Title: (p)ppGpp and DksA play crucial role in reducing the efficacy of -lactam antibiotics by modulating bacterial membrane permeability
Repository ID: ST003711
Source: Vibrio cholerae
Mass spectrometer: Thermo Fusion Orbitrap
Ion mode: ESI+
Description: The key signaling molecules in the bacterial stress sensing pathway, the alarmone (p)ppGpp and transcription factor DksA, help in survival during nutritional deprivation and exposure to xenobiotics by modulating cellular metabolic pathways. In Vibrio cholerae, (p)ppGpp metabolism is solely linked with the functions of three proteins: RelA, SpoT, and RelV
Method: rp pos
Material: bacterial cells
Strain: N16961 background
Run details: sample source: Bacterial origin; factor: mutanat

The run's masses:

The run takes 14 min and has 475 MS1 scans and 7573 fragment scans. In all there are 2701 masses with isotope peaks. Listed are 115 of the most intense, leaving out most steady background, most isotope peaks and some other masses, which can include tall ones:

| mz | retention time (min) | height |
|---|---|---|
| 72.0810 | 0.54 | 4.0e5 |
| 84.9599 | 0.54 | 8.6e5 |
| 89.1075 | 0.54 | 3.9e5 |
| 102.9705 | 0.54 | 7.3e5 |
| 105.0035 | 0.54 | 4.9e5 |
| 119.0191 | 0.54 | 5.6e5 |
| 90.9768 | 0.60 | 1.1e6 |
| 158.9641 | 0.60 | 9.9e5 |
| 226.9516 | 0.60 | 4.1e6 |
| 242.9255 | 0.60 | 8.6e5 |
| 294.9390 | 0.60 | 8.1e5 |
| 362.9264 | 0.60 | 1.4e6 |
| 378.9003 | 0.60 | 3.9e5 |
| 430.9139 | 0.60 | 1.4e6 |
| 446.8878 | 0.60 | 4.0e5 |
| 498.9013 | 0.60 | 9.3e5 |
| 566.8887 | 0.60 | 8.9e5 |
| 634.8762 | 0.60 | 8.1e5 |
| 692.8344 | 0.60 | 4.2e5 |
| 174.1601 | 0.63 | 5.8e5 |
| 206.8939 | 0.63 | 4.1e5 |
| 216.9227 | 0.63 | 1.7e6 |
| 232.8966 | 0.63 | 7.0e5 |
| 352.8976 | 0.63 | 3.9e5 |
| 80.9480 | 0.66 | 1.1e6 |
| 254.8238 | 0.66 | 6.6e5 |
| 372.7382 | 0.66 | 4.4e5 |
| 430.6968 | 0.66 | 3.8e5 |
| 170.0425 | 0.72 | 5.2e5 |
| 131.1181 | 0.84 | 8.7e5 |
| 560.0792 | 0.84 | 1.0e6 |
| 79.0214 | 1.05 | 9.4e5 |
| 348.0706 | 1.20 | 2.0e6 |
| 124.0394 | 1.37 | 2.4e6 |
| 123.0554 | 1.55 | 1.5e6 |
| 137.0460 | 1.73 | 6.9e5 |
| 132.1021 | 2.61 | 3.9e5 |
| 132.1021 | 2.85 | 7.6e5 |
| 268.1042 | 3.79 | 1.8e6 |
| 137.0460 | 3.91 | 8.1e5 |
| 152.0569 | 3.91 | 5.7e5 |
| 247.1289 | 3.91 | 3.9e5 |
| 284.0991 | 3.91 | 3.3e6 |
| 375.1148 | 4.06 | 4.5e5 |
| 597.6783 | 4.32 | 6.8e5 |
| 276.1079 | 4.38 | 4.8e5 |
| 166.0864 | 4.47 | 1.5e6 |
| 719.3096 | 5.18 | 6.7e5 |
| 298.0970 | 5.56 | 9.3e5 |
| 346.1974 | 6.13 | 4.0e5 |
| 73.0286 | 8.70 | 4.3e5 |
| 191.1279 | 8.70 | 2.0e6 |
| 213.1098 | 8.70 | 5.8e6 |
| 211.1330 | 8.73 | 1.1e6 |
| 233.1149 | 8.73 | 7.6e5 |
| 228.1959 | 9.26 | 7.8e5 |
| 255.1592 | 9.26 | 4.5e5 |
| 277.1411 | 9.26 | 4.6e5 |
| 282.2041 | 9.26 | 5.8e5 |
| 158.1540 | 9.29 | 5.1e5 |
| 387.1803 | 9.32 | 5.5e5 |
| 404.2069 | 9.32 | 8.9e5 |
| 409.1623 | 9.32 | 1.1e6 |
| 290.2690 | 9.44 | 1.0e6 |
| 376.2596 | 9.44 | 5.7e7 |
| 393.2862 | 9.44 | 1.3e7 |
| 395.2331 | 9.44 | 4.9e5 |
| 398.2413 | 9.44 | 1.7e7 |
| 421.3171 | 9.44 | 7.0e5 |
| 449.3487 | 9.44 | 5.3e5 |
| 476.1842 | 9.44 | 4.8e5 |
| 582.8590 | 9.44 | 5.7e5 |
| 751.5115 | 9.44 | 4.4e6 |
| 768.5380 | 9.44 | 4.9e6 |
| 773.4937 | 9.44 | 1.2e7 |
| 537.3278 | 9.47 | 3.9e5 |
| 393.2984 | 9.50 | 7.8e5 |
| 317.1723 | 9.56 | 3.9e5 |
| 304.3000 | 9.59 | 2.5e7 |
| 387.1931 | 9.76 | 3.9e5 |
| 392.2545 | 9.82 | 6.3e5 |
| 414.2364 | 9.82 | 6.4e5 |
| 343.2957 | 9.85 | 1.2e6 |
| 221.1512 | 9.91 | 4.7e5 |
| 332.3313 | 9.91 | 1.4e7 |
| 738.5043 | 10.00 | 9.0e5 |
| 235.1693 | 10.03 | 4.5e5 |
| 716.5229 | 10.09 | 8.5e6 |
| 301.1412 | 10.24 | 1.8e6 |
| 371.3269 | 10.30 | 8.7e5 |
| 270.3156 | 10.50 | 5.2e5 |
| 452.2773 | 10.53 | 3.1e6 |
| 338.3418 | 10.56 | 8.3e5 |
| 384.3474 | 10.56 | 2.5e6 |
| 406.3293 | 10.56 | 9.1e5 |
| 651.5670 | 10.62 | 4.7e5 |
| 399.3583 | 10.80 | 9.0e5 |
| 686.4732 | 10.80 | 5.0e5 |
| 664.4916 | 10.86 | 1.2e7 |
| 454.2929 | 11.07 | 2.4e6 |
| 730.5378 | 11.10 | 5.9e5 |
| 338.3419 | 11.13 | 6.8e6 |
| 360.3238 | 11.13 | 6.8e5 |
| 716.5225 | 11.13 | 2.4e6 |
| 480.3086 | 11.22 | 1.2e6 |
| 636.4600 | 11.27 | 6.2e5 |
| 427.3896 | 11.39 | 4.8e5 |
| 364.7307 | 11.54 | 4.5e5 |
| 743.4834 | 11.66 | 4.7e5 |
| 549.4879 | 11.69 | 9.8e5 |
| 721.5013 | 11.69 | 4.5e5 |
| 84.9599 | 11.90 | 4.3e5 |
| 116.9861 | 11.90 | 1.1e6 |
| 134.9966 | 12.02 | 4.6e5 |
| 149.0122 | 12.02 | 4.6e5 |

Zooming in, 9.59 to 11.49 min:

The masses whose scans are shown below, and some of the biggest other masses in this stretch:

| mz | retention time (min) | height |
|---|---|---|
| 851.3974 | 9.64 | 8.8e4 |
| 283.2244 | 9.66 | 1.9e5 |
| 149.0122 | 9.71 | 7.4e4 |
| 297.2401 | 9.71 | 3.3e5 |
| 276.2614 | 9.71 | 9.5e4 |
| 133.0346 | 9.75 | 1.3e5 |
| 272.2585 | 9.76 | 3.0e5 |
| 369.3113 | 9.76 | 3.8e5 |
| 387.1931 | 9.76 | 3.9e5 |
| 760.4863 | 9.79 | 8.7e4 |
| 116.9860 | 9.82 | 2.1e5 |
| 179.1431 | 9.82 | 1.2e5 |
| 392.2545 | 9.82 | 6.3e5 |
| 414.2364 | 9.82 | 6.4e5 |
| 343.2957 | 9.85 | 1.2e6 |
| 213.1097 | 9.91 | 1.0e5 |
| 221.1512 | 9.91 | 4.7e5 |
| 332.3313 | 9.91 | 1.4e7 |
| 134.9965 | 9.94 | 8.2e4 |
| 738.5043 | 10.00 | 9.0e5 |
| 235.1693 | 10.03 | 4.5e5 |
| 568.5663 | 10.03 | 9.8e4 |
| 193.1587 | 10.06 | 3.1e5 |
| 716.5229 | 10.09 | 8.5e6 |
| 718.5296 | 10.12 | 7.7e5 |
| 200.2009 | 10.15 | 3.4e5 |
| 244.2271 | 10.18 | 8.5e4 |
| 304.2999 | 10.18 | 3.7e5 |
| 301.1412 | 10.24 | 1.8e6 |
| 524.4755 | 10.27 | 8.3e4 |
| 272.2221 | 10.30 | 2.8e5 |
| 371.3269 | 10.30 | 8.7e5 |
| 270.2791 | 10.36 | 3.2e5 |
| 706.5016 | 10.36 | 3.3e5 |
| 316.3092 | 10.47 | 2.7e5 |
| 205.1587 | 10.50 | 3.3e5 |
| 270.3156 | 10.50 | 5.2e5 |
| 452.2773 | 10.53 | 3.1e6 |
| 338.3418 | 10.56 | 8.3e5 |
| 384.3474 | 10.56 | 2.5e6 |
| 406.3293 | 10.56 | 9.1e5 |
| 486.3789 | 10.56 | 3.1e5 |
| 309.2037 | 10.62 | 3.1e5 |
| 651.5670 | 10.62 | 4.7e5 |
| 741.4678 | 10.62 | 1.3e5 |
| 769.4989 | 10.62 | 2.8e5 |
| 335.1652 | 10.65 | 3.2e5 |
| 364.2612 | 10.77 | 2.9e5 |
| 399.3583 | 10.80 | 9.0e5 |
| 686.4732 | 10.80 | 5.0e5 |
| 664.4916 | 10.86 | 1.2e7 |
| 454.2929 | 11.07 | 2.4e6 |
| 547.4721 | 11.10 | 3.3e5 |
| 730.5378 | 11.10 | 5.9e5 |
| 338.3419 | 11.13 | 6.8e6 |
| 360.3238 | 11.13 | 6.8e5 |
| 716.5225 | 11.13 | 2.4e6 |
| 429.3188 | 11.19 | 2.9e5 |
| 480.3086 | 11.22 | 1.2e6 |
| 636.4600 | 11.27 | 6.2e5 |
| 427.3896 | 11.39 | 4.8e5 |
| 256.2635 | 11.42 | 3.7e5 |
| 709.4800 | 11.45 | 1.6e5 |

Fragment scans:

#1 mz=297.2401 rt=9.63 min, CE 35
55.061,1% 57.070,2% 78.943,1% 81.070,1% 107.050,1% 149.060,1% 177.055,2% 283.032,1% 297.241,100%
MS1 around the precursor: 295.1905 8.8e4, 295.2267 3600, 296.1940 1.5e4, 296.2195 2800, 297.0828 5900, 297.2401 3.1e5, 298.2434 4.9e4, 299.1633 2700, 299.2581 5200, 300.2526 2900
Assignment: Ion formula C16H34NaO3+; adduct and structure open. This ion alone may not settle the call.

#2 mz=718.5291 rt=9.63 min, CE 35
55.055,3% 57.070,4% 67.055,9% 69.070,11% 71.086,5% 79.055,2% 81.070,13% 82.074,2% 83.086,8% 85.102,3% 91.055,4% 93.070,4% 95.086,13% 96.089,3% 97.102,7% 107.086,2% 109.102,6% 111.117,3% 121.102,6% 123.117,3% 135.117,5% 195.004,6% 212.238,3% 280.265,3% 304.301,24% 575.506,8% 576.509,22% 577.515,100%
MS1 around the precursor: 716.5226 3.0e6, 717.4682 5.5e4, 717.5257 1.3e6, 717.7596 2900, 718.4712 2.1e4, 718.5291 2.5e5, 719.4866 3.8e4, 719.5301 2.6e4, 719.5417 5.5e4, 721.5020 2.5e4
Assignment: Fragments with one fitting formula: 121.102 C9H13+, 109.102 C8H13+, 97.102 C7H13+, 95.086 C7H11+, 83.086 C6H11+, 81.070 C6H9+, 69.070 C5H9+, 67.055 C5H7+.

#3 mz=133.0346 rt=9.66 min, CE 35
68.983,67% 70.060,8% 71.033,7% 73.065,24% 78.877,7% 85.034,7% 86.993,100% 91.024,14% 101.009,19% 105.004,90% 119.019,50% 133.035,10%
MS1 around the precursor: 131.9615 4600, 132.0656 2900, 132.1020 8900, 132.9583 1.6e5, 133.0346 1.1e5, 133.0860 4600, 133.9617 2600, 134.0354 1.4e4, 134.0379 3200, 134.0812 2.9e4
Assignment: Probably not a sample metabolite as such: magnesium adduct ion, MgC3H9O4+. (p = 0.97) The spectrum may be mixed.

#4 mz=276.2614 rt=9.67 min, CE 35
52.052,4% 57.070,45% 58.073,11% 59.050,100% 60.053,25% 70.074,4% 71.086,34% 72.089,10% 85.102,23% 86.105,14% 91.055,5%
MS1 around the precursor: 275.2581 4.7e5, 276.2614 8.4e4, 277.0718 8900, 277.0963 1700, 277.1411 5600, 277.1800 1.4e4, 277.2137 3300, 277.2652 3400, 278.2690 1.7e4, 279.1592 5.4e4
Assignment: C16H35O3+; most likely C16H34O3 as [M+H]+. No structure assigned. What was isolated is the M+1 isotope of that ion. (p = 0.92)

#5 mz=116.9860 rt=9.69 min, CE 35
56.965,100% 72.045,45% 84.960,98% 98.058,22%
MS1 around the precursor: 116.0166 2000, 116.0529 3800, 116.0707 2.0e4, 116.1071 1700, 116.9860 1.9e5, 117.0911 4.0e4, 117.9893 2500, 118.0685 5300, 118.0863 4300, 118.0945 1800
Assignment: Likely inorganic or metal-containing ion. This scan alone may not settle the call. (p = 0.78)

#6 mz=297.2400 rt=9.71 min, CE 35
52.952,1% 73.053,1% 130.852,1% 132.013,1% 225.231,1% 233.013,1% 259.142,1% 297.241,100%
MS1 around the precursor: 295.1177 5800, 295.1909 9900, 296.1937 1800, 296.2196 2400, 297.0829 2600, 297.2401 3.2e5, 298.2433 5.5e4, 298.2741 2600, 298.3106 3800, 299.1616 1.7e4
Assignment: Ion formula C16H34NaO3+; adduct and structure open. This ion alone may not settle the call.

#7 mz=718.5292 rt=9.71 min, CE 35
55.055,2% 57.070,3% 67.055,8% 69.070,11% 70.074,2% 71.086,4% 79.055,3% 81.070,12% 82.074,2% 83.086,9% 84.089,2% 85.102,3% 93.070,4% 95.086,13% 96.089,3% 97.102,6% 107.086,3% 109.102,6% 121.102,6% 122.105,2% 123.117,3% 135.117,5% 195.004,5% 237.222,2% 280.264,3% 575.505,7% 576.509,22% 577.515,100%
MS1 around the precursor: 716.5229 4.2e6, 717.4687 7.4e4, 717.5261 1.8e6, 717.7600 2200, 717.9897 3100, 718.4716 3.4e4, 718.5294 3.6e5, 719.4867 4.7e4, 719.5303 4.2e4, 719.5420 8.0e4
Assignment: Fragments with one fitting formula: 121.102 C9H13+, 109.102 C8H13+, 97.102 C7H13+, 95.086 C7H11+, 83.086 C6H11+, 81.070 C6H9+, 69.070 C5H9+, 67.055 C5H7+.

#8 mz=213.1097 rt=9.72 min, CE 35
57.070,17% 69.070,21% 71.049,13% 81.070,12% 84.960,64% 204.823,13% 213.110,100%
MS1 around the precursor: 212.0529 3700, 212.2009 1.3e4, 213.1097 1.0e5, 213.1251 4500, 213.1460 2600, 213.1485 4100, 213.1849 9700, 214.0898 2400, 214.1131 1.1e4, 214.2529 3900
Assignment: Fragments with one fitting formula: 71.049 C4H7O+, 69.070 C5H9+, 57.070 C4H9+.

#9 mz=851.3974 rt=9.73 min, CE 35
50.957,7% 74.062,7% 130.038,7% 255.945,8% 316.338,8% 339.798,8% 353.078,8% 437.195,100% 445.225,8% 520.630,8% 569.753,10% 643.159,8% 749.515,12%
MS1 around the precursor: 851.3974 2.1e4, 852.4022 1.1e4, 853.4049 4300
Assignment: Tentative composition C48H60NaO12+. This scan alone may not settle the call. (p = 0.72).
Annotated peaks: 445.225: C25H33O7+ | 437.195: C24H30NaO6+

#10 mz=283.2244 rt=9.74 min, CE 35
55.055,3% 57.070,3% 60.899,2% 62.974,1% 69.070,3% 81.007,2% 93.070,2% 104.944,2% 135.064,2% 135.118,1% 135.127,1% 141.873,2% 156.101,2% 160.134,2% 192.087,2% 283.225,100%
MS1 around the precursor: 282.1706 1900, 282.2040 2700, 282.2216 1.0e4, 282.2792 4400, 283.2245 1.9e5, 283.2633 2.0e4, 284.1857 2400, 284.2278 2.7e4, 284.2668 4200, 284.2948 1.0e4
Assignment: Ion formula C15H32NaO3+; adduct and structure open. This ion alone may not settle the call.

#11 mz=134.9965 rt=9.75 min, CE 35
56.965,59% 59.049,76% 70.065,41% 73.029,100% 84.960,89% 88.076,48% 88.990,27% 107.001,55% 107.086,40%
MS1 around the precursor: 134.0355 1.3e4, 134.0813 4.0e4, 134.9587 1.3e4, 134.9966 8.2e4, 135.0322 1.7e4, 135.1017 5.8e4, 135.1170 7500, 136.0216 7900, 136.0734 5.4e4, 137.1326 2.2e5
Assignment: Likely metal adduct ion. This scan alone may not settle the call. (p = 0.83) The spectrum may be mixed.

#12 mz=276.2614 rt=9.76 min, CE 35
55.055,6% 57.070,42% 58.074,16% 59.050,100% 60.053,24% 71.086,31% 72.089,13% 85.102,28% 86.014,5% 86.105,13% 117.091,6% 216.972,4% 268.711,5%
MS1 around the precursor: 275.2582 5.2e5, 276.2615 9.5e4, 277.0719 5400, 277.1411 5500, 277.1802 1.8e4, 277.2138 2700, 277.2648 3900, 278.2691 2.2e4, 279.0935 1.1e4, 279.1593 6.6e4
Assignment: C16H35O3+; most likely C16H34O3 as [M+H]+. No structure assigned. What was isolated is the M+1 isotope of that ion. (p = 0.92)

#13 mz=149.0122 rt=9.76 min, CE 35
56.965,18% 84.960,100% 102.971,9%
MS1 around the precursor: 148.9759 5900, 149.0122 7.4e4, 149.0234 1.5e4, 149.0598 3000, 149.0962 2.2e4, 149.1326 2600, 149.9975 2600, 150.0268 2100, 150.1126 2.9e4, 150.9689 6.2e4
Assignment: Probably not a sample metabolite as such: calcium adduct ion, CaC3H9O4+. (p = 0.96)

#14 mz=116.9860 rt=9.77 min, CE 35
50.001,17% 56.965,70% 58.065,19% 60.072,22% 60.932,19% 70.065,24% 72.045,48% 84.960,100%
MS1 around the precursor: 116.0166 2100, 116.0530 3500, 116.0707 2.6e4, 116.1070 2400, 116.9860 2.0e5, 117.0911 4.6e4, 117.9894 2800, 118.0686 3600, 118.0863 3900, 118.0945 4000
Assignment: Likely inorganic or metal-containing ion. This scan alone may not settle the call. (p = 0.78)

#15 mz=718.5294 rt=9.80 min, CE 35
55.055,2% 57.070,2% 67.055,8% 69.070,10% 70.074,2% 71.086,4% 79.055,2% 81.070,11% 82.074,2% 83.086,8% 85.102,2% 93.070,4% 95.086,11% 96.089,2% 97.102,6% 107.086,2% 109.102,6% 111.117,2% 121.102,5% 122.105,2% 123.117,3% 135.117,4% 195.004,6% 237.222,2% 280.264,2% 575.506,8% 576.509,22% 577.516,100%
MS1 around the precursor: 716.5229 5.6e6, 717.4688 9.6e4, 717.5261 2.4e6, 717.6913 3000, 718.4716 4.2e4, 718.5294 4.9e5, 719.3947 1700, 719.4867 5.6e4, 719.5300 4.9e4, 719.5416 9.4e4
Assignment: Fragments with one fitting formula: 121.102 C9H13+, 109.102 C8H13+, 97.102 C7H13+, 95.086 C7H11+, 83.086 C6H11+, 81.070 C6H9+, 69.070 C5H9+, 67.055 C5H7+.

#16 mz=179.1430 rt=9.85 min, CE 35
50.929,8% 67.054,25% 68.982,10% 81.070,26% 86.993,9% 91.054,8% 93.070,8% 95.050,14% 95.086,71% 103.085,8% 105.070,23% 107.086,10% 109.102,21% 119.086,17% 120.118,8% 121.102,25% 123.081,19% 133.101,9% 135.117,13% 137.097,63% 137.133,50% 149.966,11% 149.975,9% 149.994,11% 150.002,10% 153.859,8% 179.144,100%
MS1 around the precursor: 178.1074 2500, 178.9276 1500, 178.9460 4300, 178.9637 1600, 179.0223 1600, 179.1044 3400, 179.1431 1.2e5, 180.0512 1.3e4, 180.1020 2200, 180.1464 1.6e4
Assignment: C12H19O+; most likely C12H18O as [M+H]+. No structure assigned. (p = 0.72).
Annotated peaks: 179.144: C12H19O+ precursor | 137.133: C10H17+ loss of C2H2O | 137.097: C9H13O+ loss of C3H6 | 135.117: C10H15+ loss of C2H4O | 133.101: C10H13+ loss of C2H6O | 123.081: C8H11O+ loss of C4H8 | 121.102: C9H13+ loss of C3H6O | 119.086: C9H11+ loss of C3H8O | 109.102: C8H13+ loss of C4H6O | 107.086: C8H11+ loss of C4H8O | 105.070: C8H9+ loss of C4H10O | 95.086: C7H11+ loss of C5H8O | 95.050: C6H7O+ loss of C6H12 | 93.070: C7H9+ loss of C5H10O | 91.054: C7H7+ loss of C5H12O | 81.070: C6H9+ loss of C6H10O | 67.054: C5H7+

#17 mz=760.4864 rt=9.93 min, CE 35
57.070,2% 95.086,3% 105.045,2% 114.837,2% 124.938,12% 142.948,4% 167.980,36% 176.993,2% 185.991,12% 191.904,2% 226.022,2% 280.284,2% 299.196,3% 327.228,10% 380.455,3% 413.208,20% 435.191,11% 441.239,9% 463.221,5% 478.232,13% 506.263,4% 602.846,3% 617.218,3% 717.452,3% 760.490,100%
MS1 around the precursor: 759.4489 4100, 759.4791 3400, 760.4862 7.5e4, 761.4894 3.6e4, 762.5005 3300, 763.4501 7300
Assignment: Fragments with one fitting formula: 95.086 C7H11+, 57.070 C4H9+.

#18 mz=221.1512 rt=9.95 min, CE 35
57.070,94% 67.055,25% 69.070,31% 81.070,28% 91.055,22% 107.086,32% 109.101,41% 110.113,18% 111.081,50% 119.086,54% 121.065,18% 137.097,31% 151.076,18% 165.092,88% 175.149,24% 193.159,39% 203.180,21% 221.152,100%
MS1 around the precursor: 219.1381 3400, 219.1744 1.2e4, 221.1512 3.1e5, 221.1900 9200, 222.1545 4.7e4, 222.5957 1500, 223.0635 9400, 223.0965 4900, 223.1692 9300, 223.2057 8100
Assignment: Ion formula C12H22NaO2+; adduct and structure open. This ion alone may not settle the call. (p = 0.98).
Annotated peaks: 221.152: C12H22NaO2+ precursor | 137.097: C9H13O+ | 119.086: C9H11+ | 111.081: C7H11O+ | 109.101: C8H13+ | 107.086: C8H11+ | 91.055: C7H7+ | 81.070: C6H9+ | 69.070: C5H9+ | 67.055: C5H7+ | 57.070: C4H9+

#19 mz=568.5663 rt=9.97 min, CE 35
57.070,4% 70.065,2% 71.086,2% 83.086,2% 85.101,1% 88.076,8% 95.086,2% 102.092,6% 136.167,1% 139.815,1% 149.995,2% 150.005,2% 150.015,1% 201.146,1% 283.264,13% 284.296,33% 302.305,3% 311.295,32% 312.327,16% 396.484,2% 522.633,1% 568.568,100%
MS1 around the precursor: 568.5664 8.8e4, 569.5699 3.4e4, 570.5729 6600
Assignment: Ion formula C36H74NO3+; adduct and structure open. (p = 0.99). Likely class: Fatty Acyls.
Annotated peaks: 568.568: C36H74NO3+ precursor | 312.327: C20H42NO+ | 311.295: C20H39O2+ | 284.296: C18H38NO+ | 283.264: C18H35O2+ | 95.086: C7H11+ | 85.101: C6H13+ | 83.086: C6H11+ | 71.086: C5H11+ | 57.070: C4H9+

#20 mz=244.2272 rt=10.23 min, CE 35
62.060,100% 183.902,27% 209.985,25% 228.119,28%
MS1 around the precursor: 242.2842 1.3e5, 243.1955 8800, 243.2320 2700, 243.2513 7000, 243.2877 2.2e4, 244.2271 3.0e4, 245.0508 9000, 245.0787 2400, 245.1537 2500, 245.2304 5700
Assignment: Tentative composition C14H30NO2+. (p = 0.90).
Possible structures for C14H29NO2 [M+H]+ (probability): 0.49 N-lauroylethanolamine, CCCCCCCCCCCC(=O)NCCO | 0.51 not listed
Annotated peaks: 62.060: C2H8NO+

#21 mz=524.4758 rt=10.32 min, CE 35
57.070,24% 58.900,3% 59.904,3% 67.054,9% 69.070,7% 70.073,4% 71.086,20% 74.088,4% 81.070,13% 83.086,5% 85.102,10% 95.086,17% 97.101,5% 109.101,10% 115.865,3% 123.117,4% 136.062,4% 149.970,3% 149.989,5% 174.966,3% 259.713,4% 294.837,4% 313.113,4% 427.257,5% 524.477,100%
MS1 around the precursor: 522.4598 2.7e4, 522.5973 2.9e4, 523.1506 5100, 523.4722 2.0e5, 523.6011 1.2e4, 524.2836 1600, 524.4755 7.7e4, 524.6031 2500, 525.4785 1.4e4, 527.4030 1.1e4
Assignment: Tentative composition C33H63O4+.

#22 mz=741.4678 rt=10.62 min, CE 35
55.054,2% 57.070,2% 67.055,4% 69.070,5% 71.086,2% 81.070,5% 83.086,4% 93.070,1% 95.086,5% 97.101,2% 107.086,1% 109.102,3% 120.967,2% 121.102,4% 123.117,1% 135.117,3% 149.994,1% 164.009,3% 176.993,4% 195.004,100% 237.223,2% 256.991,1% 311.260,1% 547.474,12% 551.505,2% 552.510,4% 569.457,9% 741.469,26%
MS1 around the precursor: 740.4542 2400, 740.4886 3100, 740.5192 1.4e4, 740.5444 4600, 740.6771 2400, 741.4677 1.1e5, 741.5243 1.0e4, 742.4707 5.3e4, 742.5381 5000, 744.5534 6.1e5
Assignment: C38H71NaO10P+; most likely C38H71O10P as [M+Na]+. No structure assigned. (p = 0.95). Likely class: Glycerophospholipids.
Annotated peaks: 741.469: C38H71NaO10P+ precursor | 547.474: C35H63O4+ | 195.004: C3H9NaO6P+ | 176.993: C3H7NaO5P+ | 95.086: C7H11+ | 83.086: C6H11+ | 81.070: C6H9+ | 69.070: C5H9+ | 67.055: C5H7+

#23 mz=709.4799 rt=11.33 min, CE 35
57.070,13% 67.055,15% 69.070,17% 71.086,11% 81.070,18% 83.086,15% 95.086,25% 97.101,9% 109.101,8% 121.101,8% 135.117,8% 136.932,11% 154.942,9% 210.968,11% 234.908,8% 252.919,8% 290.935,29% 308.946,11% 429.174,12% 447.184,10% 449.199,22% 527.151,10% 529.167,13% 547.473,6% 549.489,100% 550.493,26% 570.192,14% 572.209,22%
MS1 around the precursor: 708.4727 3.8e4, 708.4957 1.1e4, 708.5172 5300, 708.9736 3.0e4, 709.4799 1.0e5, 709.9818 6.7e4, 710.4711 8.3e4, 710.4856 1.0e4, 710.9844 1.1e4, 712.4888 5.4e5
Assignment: Likely multiply charged ion. This ion alone may not settle the call. (p = 0.90)

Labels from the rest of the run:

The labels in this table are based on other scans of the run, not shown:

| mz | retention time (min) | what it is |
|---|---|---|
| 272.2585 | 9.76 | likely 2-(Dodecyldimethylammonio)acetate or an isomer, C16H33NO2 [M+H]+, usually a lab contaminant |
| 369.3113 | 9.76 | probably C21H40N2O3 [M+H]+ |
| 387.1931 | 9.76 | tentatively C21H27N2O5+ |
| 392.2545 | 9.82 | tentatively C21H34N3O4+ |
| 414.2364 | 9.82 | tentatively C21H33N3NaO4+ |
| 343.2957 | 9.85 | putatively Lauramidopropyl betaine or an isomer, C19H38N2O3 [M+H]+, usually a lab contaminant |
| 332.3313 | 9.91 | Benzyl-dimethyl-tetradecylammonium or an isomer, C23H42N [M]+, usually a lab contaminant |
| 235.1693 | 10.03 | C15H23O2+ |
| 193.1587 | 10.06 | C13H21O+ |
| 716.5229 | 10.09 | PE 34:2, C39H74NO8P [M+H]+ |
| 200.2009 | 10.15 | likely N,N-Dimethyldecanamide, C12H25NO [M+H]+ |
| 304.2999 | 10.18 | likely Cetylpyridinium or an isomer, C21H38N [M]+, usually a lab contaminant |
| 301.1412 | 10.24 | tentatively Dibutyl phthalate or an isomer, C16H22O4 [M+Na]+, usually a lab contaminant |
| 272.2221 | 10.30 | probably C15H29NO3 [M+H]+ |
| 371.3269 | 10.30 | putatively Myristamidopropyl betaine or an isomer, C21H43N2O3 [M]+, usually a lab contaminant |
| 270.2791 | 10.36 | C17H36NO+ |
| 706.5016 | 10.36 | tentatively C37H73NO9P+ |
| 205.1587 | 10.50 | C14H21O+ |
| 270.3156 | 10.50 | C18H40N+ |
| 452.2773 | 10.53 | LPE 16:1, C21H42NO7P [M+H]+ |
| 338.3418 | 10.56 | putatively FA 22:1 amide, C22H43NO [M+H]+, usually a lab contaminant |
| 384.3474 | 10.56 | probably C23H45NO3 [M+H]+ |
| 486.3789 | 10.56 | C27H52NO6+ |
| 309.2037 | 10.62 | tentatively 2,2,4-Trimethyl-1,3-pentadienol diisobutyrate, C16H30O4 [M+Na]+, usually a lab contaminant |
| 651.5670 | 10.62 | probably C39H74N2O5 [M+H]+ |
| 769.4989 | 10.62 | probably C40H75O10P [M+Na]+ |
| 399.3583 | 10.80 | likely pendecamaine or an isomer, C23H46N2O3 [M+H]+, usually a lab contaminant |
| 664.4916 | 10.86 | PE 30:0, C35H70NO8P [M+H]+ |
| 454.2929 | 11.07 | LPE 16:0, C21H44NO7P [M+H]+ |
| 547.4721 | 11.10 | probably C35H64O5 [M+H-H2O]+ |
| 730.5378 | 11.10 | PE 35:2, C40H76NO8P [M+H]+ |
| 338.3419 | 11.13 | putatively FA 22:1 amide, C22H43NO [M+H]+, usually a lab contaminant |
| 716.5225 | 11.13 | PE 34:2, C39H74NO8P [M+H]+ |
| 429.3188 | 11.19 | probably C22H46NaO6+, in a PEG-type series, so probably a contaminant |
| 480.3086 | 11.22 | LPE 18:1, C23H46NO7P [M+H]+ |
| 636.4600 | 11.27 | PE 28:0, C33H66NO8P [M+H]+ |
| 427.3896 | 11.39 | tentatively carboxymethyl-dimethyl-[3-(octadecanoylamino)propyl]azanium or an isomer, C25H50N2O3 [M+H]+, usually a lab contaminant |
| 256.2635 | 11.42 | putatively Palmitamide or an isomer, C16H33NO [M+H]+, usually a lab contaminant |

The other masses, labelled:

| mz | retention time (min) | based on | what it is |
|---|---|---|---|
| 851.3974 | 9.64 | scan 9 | tentatively C48H60NaO12+ |
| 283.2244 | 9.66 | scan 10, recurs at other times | probably C15H32NaO3+ (perhaps background, or a peak's tail) |
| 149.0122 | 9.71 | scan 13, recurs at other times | probably a calcium adduct ion (perhaps background, or a peak's tail) |
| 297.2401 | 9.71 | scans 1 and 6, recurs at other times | probably C16H34NaO3+ (perhaps background, or a peak's tail) |
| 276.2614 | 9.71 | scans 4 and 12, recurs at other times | perhaps an isotope peak of C16H35O3+ (perhaps background, or a peak's tail) |
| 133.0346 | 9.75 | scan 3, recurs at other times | probably a magnesium adduct ion (perhaps background, or a peak's tail) |
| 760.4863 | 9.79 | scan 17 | no label |
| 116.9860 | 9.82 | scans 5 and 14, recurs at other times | probably an inorganic or metal-containing ion (perhaps background, or a peak's tail) |
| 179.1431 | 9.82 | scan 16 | probably C12H18O [M+H]+ |
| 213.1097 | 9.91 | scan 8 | no label |
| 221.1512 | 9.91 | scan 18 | probably C12H22NaO2+ |
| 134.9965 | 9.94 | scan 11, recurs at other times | probably a metal adduct ion (perhaps background, or a peak's tail) |
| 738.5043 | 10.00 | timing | probably [M+Na]+ of the molecule that gives 716.5229 (PE 34:2) |
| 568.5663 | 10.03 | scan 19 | C36H74NO3+ |
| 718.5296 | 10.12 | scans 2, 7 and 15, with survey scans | probably an isotope peak of 716.5229 |
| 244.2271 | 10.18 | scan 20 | tentatively C14H30NO2+ |
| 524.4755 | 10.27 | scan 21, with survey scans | probably an isotope peak of 523.4721 |
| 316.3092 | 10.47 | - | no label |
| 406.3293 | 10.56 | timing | probably [M+Na]+ of the molecule that gives 384.3474 (C23H45NO3) |
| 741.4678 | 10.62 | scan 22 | probably C38H71O10P [M+Na]+ |
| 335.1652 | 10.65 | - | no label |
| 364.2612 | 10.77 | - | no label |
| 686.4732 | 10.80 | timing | probably [M+Na]+ of the molecule that gives 664.4916 (PE 30:0) |
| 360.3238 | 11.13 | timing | probably [M+Na]+ of the molecule that gives 338.3419 (putatively FA 22:1 amide), usually a lab contaminant |
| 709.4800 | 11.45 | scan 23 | probably a multiply charged ion |

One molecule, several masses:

- At 10.09 min, 2 masses probably come from one molecule, PE 34:2 (C39H74NO8P): 716.5229 [M+H]+ and 738.5043 [M+Na]+.
- At 10.56 min, 2 masses probably come from one molecule, C23H45NO3: 384.3474 [M+H]+ and 406.3293 [M+Na]+.
- At 10.86 min, 2 masses probably come from one molecule, PE 30:0 (C35H70NO8P): 664.4916 [M+H]+ and 686.4732 [M+Na]+.
- At 11.13 min, 2 masses probably come from one molecule, putatively FA 22:1 amide (C22H43NO), usually a lab contaminant: 338.3419 [M+H]+ and 360.3238 [M+Na]+.